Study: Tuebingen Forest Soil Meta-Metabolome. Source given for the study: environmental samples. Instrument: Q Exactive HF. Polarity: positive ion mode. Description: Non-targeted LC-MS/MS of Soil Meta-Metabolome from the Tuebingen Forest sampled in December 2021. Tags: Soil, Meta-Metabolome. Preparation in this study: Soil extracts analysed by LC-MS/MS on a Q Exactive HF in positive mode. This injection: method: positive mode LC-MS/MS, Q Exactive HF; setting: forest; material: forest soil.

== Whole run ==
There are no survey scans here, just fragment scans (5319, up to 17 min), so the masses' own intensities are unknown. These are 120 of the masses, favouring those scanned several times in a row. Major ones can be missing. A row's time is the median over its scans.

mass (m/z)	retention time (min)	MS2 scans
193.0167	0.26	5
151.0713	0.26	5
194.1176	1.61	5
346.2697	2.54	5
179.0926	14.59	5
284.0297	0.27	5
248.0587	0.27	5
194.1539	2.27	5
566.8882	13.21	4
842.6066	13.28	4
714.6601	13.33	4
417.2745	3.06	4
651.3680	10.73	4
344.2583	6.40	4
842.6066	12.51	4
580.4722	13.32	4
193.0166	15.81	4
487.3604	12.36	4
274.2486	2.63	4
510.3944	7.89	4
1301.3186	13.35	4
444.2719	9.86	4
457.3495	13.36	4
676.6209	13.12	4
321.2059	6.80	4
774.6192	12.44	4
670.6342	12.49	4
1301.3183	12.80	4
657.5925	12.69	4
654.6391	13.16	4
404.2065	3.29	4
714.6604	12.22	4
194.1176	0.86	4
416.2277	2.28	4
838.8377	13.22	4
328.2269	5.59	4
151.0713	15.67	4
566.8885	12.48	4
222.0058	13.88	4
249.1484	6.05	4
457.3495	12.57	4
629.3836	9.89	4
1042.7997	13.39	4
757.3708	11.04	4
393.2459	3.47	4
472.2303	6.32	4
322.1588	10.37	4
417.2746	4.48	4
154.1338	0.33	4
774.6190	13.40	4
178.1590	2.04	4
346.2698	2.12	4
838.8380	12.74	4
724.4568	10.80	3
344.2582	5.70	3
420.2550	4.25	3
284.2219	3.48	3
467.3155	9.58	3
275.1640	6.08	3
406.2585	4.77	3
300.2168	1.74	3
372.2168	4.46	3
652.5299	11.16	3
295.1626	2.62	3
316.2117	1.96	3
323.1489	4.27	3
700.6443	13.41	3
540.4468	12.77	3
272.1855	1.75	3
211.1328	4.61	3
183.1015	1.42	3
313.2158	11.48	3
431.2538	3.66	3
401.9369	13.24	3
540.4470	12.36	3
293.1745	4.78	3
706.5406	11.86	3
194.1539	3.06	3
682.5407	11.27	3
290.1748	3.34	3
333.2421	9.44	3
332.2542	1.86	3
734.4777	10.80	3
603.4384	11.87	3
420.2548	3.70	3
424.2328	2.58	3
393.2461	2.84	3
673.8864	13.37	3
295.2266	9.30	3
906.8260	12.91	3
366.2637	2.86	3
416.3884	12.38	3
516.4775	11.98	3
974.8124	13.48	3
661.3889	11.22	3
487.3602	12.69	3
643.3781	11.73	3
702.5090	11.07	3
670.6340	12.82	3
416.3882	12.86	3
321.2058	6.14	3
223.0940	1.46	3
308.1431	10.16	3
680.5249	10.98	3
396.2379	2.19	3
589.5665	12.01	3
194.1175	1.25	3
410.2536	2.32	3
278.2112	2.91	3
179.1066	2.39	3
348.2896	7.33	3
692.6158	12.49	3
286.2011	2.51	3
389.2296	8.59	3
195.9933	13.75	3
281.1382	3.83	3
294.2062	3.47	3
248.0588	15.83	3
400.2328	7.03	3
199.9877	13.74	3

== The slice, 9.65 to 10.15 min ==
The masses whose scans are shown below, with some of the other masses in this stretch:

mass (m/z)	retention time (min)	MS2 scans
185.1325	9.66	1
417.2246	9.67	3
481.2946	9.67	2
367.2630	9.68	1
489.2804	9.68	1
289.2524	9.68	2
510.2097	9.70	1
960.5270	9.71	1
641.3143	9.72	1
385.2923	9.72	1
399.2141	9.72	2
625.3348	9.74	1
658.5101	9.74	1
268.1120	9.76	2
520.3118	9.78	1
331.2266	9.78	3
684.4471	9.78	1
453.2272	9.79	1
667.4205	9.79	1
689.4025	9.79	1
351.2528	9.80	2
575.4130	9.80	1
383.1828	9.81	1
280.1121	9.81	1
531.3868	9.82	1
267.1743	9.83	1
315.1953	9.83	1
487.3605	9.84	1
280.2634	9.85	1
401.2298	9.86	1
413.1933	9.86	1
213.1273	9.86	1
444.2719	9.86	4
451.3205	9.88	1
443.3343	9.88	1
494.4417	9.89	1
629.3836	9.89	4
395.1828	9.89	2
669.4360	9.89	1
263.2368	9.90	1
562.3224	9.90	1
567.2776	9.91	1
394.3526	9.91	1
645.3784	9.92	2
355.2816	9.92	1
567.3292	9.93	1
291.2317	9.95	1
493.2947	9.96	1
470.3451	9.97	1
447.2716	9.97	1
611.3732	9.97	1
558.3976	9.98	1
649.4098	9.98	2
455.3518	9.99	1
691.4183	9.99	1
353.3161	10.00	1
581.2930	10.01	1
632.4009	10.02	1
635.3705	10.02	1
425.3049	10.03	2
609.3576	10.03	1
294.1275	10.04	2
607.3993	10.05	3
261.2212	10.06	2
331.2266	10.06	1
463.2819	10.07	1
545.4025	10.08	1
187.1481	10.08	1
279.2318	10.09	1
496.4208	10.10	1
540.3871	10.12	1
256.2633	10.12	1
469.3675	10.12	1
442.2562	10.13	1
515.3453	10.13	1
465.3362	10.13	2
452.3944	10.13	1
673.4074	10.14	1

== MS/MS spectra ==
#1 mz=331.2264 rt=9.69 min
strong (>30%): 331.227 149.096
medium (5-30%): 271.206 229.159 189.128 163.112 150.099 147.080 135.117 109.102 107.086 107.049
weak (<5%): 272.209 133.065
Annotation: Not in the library, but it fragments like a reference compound (CC(C)C1=CC2=CCC3C(C)(C(=O)O)CCCC3(C)C2CC1=O) offset by +14.0157 = +CH2. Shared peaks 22, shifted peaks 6. So [M+H]+ of C21H30O3. The scaffold is a hypothesis.
Assigned peaks: 331.227 precursor; 271.206 C19H27O+ (loss of C2H4O2); 229.159 C16H21O+; 163.112 C11H15O+; 147.080 C10H11O+; 133.065 C9H9O+; 109.102 C8H13+; 107.086 C8H11+; 107.049 C7H7O+

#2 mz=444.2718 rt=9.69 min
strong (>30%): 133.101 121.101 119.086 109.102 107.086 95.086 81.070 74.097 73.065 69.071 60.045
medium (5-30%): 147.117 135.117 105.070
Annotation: Best ion formula, uncertain: C24H39NNaO5+. Another ion of the same compound would help confirm this.
Assigned peaks: 119.086 C9H11+; 109.102 C8H13+; 107.086 C8H11+; 105.070 C8H9+; 95.086 C7H11+; 81.070 C6H9+; 74.097 C4H12N+; 73.065 C4H9O+; 69.071 C5H9+; 60.045 C2H6NO+

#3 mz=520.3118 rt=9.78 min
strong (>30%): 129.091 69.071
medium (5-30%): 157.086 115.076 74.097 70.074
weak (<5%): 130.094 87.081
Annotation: Likely formula C25H42O10 ([M+NH4]+, ion C25H46NO10+).
Candidates for C25H42O10 [M+NH4]+, with the chance of each: 0.10 CCC(C)C(OC(C)=O)C(=O)OC(C(=O)OC(C(=O)OC(C(=O)O)C(C)C)C(C)CC)C(C)CC (in silico); 0.90 something else
Assigned peaks: 157.086 C8H13O3+; 129.091 C7H13O2+; 115.076 C6H11O2+; 69.071 C5H9+

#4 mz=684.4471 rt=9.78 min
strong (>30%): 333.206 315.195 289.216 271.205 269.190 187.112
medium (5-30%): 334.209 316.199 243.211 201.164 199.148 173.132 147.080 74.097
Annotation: Fragments with one fitting formula: 147.080 C10H11O+, 74.097 C4H12N+. Formula: undetermined. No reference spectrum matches.

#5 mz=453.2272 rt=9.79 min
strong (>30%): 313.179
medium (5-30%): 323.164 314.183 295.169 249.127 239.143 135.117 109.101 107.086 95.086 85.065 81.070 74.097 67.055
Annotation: Fragments with one fitting formula: 109.101 C8H13+, 107.086 C8H11+, 95.086 C7H11+, 85.065 C5H9O+. Formula: undetermined. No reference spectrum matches.

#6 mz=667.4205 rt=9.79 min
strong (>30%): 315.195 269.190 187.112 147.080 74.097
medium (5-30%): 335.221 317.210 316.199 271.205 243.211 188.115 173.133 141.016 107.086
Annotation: Fragments with one fitting formula: 107.086 C8H11+, 74.097 C4H12N+. Formula: undetermined. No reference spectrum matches.

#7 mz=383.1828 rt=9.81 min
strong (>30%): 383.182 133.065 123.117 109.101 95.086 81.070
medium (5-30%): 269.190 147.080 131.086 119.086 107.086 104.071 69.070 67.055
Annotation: Likely formula C21H28O5 ([M+Na]+, ion C21H28NaO5+).
Assigned peaks: 383.182 precursor; 269.190 C19H25O+; 147.080 C10H11O+; 133.065 C9H9O+; 119.086 C9H11+; 109.101 C8H13+; 107.086 C8H11+; 95.086 C7H11+; 81.070 C6H9+; 69.070 C5H9+; 67.055 C5H7+

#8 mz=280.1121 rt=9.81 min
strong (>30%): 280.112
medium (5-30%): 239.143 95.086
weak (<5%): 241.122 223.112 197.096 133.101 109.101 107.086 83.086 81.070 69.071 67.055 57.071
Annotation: Fragments with one fitting formula: 109.101 C8H13+, 107.086 C8H11+, 95.086 C7H11+, 83.086 C6H11+, 81.070 C6H9+. Formula: undetermined. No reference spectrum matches.

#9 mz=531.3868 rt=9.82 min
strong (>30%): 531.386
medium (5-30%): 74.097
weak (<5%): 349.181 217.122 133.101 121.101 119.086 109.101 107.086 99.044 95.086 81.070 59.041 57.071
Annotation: Ion formula C27H56NaO8+; adduct and structure open. Another ion of the same compound would help confirm this.

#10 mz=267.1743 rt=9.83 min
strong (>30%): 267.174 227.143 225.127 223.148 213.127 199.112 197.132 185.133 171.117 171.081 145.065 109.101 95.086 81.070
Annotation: Ion formula C19H23O+; adduct and structure open.
Assigned peaks: 267.174 precursor; 227.143 C16H19O+ (loss of C3H4); 225.127 C16H17O+ (loss of C3H6); 223.148 C17H19+ (loss of C2H4O); 213.127 C15H17O+ (loss of C4H6); 199.112 C14H15O+ (loss of C5H8); 197.132 C15H17+ (loss of C4H6O); 185.133 C14H17+ (loss of C5H6O); 171.117 C13H15+ (loss of C6H8O); 171.081 C12H11O+ (loss of C7H12); 145.065 C10H9O+; 109.101 C8H13+; 95.086 C7H11+; 81.070 C6H9+

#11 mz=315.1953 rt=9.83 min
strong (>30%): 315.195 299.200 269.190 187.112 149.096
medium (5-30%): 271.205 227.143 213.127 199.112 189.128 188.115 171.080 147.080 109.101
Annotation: Ion formula C20H27O3+; adduct and structure open. Likely class: Prenol lipids.
Assigned peaks: 315.195 precursor; 271.205 C19H27O+ (loss of CO2); 269.190 C19H25O+ (loss of CH2O2); 227.143 C16H19O+ (loss of C4H8O2); 213.127 C15H17O+; 199.112 C14H15O+; 189.128 C13H17O+; 187.112 C13H15O+; 171.080 C12H11O+; 147.080 C10H11O+; 109.101 C8H13+

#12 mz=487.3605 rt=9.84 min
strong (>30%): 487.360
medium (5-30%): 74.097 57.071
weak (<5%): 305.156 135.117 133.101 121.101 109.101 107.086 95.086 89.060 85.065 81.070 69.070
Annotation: Likely formula C25H52O7 ([M+Na]+, ion C25H52NaO7+). Likely class: Organooxygen compounds. Another ion of the same compound would help confirm this.
Assigned peaks: 487.360 precursor; 109.101 C8H13+; 107.086 C8H11+; 95.086 C7H11+; 85.065 C5H9O+; 81.070 C6H9+; 69.070 C5H9+; 57.071 C4H9+

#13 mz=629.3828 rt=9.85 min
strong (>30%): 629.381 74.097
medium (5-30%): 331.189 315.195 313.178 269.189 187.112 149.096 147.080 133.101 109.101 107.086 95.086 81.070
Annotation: Best ion formula, uncertain: C40H53O6+. Another ion of the same compound would help confirm this.
Assigned peaks: 629.381 precursor; 187.112 C13H15O+; 147.080 C10H11O+; 109.101 C8H13+; 107.086 C8H11+; 95.086 C7H11+; 81.070 C6H9+

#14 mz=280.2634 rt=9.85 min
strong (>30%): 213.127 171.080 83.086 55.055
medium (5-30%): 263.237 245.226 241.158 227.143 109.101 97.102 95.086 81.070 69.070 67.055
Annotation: Ion formula C18H34NO+; adduct and structure open. A better scan would help confirm this.

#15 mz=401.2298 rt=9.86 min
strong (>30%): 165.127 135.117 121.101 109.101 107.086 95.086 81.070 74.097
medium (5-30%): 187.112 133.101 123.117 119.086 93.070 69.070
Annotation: Best ion formula, uncertain: C22H34NaO5+. Another ion of the same compound would help confirm this.
Assigned peaks: 187.112 C13H15O+; 165.127 C11H17O+; 119.086 C9H11+; 109.101 C8H13+; 107.086 C8H11+; 95.086 C7H11+; 93.070 C7H9+; 81.070 C6H9+; 69.070 C5H9+

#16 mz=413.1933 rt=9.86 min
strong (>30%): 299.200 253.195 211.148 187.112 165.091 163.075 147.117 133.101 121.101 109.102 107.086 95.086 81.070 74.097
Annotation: Best ion formula, uncertain: C22H30NaO6+. Another ion of the same compound would help confirm this.
Assigned peaks: 299.200 C20H27O2+; 253.195 C19H25+; 211.148 C16H19+; 187.112 C13H15O+; 165.091 C10H13O2+; 163.075 C10H11O2+; 109.102 C8H13+; 107.086 C8H11+; 95.086 C7H11+; 81.070 C6H9+

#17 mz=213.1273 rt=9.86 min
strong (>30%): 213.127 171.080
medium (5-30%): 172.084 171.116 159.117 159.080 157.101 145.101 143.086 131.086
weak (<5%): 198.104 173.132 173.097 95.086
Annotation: Ion formula C15H17O+; adduct and structure open.
Assigned peaks: 213.127 precursor; 173.097 C12H13O+ (loss of C3H4); 171.116 C13H15+ (loss of C2H2O); 171.080 C12H11O+ (loss of C3H6); 159.080 C11H11O+ (loss of C4H6); 157.101 C12H13+ (loss of C3H4O); 143.086 C11H11+ (loss of C4H6O); 95.086 C7H11+

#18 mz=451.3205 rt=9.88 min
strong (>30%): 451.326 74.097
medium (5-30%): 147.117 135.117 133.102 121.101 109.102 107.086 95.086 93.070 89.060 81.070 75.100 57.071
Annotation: Ion formula C30H43O3+; adduct and structure open.
Assigned peaks: 451.326 precursor; 109.102 C8H13+; 107.086 C8H11+; 95.086 C7H11+; 93.070 C7H9+; 81.070 C6H9+; 57.071 C4H9+

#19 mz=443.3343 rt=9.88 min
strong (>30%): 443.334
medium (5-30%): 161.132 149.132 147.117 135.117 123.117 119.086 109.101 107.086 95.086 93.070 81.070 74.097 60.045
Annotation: Likely formula C23H48O6 ([M+Na]+, ion C23H48NaO6+). Another ion of the same compound would help confirm this.
Assigned peaks: 443.334 precursor; 161.132 C12H17+; 149.132 C11H17+; 119.086 C9H11+; 109.101 C8H13+; 107.086 C8H11+; 95.086 C7H11+; 93.070 C7H9+; 81.070 C6H9+

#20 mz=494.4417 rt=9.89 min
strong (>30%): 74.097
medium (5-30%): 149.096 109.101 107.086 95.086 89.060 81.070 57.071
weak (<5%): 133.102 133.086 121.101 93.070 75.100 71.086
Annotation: Best ion formula, uncertain: C27H60NO6+. A better scan would help confirm this.
Assigned peaks: 109.101 C8H13+; 107.086 C8H11+; 95.086 C7H11+; 93.070 C7H9+; 81.070 C6H9+; 71.086 C5H11+; 57.071 C4H9+

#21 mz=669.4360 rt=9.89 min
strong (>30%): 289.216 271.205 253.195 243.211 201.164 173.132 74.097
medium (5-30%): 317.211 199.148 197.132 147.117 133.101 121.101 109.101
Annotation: Best ion formula, uncertain: C40H61O8+.
Assigned peaks: 289.216 C19H29O2+; 271.205 C19H27O+; 253.195 C19H25+; 243.211 C18H27+; 201.164 C15H21+; 199.148 C15H19+; 197.132 C15H17+; 109.101 C8H13+

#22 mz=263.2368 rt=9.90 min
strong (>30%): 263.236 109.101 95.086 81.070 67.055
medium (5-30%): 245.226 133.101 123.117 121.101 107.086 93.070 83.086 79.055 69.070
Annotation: Ion formula C18H31O+; adduct and structure open. Likely class: Fatty Acyls.
Assigned peaks: 263.236 precursor; 245.226 C18H29+ (loss of H2O); 109.101 C8H13+; 107.086 C8H11+; 95.086 C7H11+; 93.070 C7H9+; 83.086 C6H11+; 81.070 C6H9+; 79.055 C6H7+; 69.070 C5H9+; 67.055 C5H7+

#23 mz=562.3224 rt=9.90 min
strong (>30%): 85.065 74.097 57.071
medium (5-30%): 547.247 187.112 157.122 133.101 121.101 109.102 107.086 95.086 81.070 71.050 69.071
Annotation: Fragments with one fitting formula: 157.122 C9H17O2+, 109.102 C8H13+, 107.086 C8H11+, 95.086 C7H11+, 85.065 C5H9O+, 81.070 C6H9+. Formula: undetermined. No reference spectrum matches.

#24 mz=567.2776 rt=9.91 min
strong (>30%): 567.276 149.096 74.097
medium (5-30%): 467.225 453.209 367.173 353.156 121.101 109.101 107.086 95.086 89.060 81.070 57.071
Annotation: Fragments with one fitting formula: 109.101 C8H13+, 107.086 C8H11+, 95.086 C7H11+, 89.060 C4H9O2+, 81.070 C6H9+, 74.097 C4H12N+. Formula: undetermined. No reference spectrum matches.

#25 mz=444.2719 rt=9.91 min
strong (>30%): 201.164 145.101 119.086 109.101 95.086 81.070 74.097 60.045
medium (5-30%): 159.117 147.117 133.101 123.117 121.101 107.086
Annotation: Best ion formula, uncertain: C24H39NNaO5+. Another ion of the same compound would help confirm this.
Assigned peaks: 201.164 C15H21+; 119.086 C9H11+; 109.101 C8H13+; 107.086 C8H11+; 95.086 C7H11+; 81.070 C6H9+; 74.097 C4H12N+; 60.045 C2H6NO+

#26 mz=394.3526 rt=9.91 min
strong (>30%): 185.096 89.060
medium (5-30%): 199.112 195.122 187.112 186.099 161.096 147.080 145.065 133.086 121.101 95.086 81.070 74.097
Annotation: Ion formula C21H48NO5+; adduct and structure open. A better scan would help confirm this.

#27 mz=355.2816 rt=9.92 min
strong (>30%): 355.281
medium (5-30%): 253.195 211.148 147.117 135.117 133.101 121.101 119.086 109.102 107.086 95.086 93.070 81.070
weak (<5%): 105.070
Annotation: Best ion formula, uncertain: C19H40NaO4+. Another ion of the same compound would help confirm this.
Assigned peaks: 355.281 precursor; 119.086 C9H11+; 109.102 C8H13+; 107.086 C8H11+; 105.070 C8H9+; 95.086 C7H11+; 93.070 C7H9+; 81.070 C6H9+

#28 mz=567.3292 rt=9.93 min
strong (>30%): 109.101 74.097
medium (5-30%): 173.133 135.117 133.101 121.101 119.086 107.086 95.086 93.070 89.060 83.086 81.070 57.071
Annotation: Fragments with one fitting formula: 119.086 C9H11+, 109.101 C8H13+, 107.086 C8H11+, 95.086 C7H11+, 93.070 C7H9+, 89.060 C4H9O2+, 83.086 C6H11+, 81.070 C6H9+, 74.097 C4H12N+. Formula: undetermined. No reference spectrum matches.

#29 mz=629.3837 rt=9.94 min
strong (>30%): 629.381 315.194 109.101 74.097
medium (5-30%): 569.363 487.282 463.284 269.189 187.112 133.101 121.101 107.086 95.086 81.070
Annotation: Ion formula C40H53O6+; adduct and structure open. Another ion of the same compound would help confirm this.
Assigned peaks: 629.381 precursor; 569.363 C38H49O4+ (loss of C2H4O2); 463.284 C30H39O4+; 187.112 C13H15O+; 109.101 C8H13+; 107.086 C8H11+; 95.086 C7H11+; 81.070 C6H9+

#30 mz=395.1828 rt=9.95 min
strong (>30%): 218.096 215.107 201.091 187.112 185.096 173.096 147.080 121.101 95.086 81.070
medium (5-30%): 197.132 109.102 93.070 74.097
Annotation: Likely formula C22H28O5 ([M+Na]+, ion C22H28NaO5+). A better scan would help confirm this.
Assigned peaks: 215.107 C14H15O2+; 201.091 C13H13O2+; 197.132 C15H17+; 187.112 C13H15O+; 185.096 C13H13O+; 173.096 C12H13O+; 147.080 C10H11O+; 109.102 C8H13+; 95.086 C7H11+; 93.070 C7H9+; 81.070 C6H9+

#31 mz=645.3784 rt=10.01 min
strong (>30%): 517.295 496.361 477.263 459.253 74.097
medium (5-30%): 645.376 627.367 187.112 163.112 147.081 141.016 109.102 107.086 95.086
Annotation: Fragments with one fitting formula: 163.112 C11H15O+, 109.102 C8H13+, 107.086 C8H11+, 95.086 C7H11+. Formula: undetermined. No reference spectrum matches.

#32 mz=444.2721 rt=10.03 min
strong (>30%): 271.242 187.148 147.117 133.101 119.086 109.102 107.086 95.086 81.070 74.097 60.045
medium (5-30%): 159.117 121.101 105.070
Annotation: Best ion formula, uncertain: C24H39NNaO5+. Another ion of the same compound would help confirm this.
Assigned peaks: 271.242 C20H31+; 187.148 C14H19+; 119.086 C9H11+; 109.102 C8H13+; 107.086 C8H11+; 105.070 C8H9+; 95.086 C7H11+; 81.070 C6H9+; 74.097 C4H12N+; 60.045 C2H6NO+

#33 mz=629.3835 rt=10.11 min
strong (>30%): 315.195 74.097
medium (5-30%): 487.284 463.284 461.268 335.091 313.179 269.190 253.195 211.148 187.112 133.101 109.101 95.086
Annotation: Best ion formula, uncertain: C40H53O6+. Another ion of the same compound would help confirm this.
Assigned peaks: 487.284 C32H39O4+; 463.284 C30H39O4+; 335.091 C20H15O5+; 269.190 C19H25O+; 253.195 C19H25+; 211.148 C16H19+; 187.112 C13H15O+; 109.101 C8H13+; 95.086 C7H11+

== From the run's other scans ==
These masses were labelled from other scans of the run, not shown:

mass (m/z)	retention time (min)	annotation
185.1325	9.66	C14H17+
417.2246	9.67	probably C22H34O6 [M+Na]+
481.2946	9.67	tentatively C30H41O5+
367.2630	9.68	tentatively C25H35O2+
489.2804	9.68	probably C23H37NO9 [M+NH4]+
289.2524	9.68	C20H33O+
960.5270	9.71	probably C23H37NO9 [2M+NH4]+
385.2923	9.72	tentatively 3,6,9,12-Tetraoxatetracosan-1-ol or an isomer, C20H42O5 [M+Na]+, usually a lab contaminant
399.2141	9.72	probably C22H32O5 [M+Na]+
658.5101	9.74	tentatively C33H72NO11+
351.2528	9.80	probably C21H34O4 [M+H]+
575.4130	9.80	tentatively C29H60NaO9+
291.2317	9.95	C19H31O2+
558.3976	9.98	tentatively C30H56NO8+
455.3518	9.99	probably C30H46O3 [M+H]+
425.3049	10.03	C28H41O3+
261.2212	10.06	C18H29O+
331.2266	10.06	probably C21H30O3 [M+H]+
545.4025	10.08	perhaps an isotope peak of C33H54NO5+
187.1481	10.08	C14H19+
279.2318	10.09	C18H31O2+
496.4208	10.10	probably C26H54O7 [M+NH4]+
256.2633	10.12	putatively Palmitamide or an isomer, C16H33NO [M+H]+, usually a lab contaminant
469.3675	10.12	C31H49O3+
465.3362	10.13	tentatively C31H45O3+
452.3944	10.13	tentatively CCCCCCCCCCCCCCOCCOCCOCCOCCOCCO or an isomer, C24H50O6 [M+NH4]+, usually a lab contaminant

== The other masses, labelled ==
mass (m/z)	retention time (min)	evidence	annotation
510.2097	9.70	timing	probably [M+K]+ of the molecule that gives 489.2804 (C23H37NO9)
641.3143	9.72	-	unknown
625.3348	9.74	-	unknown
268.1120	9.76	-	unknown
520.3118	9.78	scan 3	probably C25H42O10 [M+NH4]+
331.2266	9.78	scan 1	probably C21H30O3 [M+H]+
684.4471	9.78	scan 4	unknown
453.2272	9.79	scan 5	unknown
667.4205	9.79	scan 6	unknown
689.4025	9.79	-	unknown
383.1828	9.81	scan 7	probably C21H28O5 [M+Na]+
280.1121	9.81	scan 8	unknown
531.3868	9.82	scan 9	probably C27H56NaO8+
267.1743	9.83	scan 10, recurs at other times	C19H23O+ (perhaps background, or a peak's tail)
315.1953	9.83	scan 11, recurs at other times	C20H27O3+ (perhaps background, or a peak's tail)
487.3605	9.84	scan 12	probably C25H52O7 [M+Na]+
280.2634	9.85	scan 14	probably C18H34NO+
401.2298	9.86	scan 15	tentatively C22H34NaO5+
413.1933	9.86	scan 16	tentatively C22H30NaO6+
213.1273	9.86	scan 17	C15H17O+
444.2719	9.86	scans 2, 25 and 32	tentatively C24H39NNaO5+
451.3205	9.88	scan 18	C30H43O3+
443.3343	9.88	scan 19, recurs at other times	probably C23H48O6 [M+Na]+ (perhaps background, or a peak's tail)
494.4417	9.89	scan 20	tentatively C27H60NO6+
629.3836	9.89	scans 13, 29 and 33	tentatively C40H53O6+
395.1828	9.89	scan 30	probably C22H28O5 [M+Na]+
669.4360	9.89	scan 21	tentatively C40H61O8+
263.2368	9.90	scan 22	C18H31O+
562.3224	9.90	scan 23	unknown
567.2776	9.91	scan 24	unknown
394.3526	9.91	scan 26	probably C21H48NO5+
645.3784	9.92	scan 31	unknown
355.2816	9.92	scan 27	tentatively C19H40NaO4+
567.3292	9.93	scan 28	unknown
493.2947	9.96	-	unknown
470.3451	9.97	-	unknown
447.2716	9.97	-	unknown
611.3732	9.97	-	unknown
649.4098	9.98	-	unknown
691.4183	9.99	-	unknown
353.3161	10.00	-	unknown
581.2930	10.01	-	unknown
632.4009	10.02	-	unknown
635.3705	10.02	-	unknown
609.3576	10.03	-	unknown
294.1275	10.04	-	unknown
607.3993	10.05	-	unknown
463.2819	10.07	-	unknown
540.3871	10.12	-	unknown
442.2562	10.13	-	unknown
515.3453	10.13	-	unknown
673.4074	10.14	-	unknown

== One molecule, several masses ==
- At 9.68 min, 2 masses probably come from one molecule, C23H37NO9: 489.2804 [M+NH4]+ and 510.2097 [M+K]+.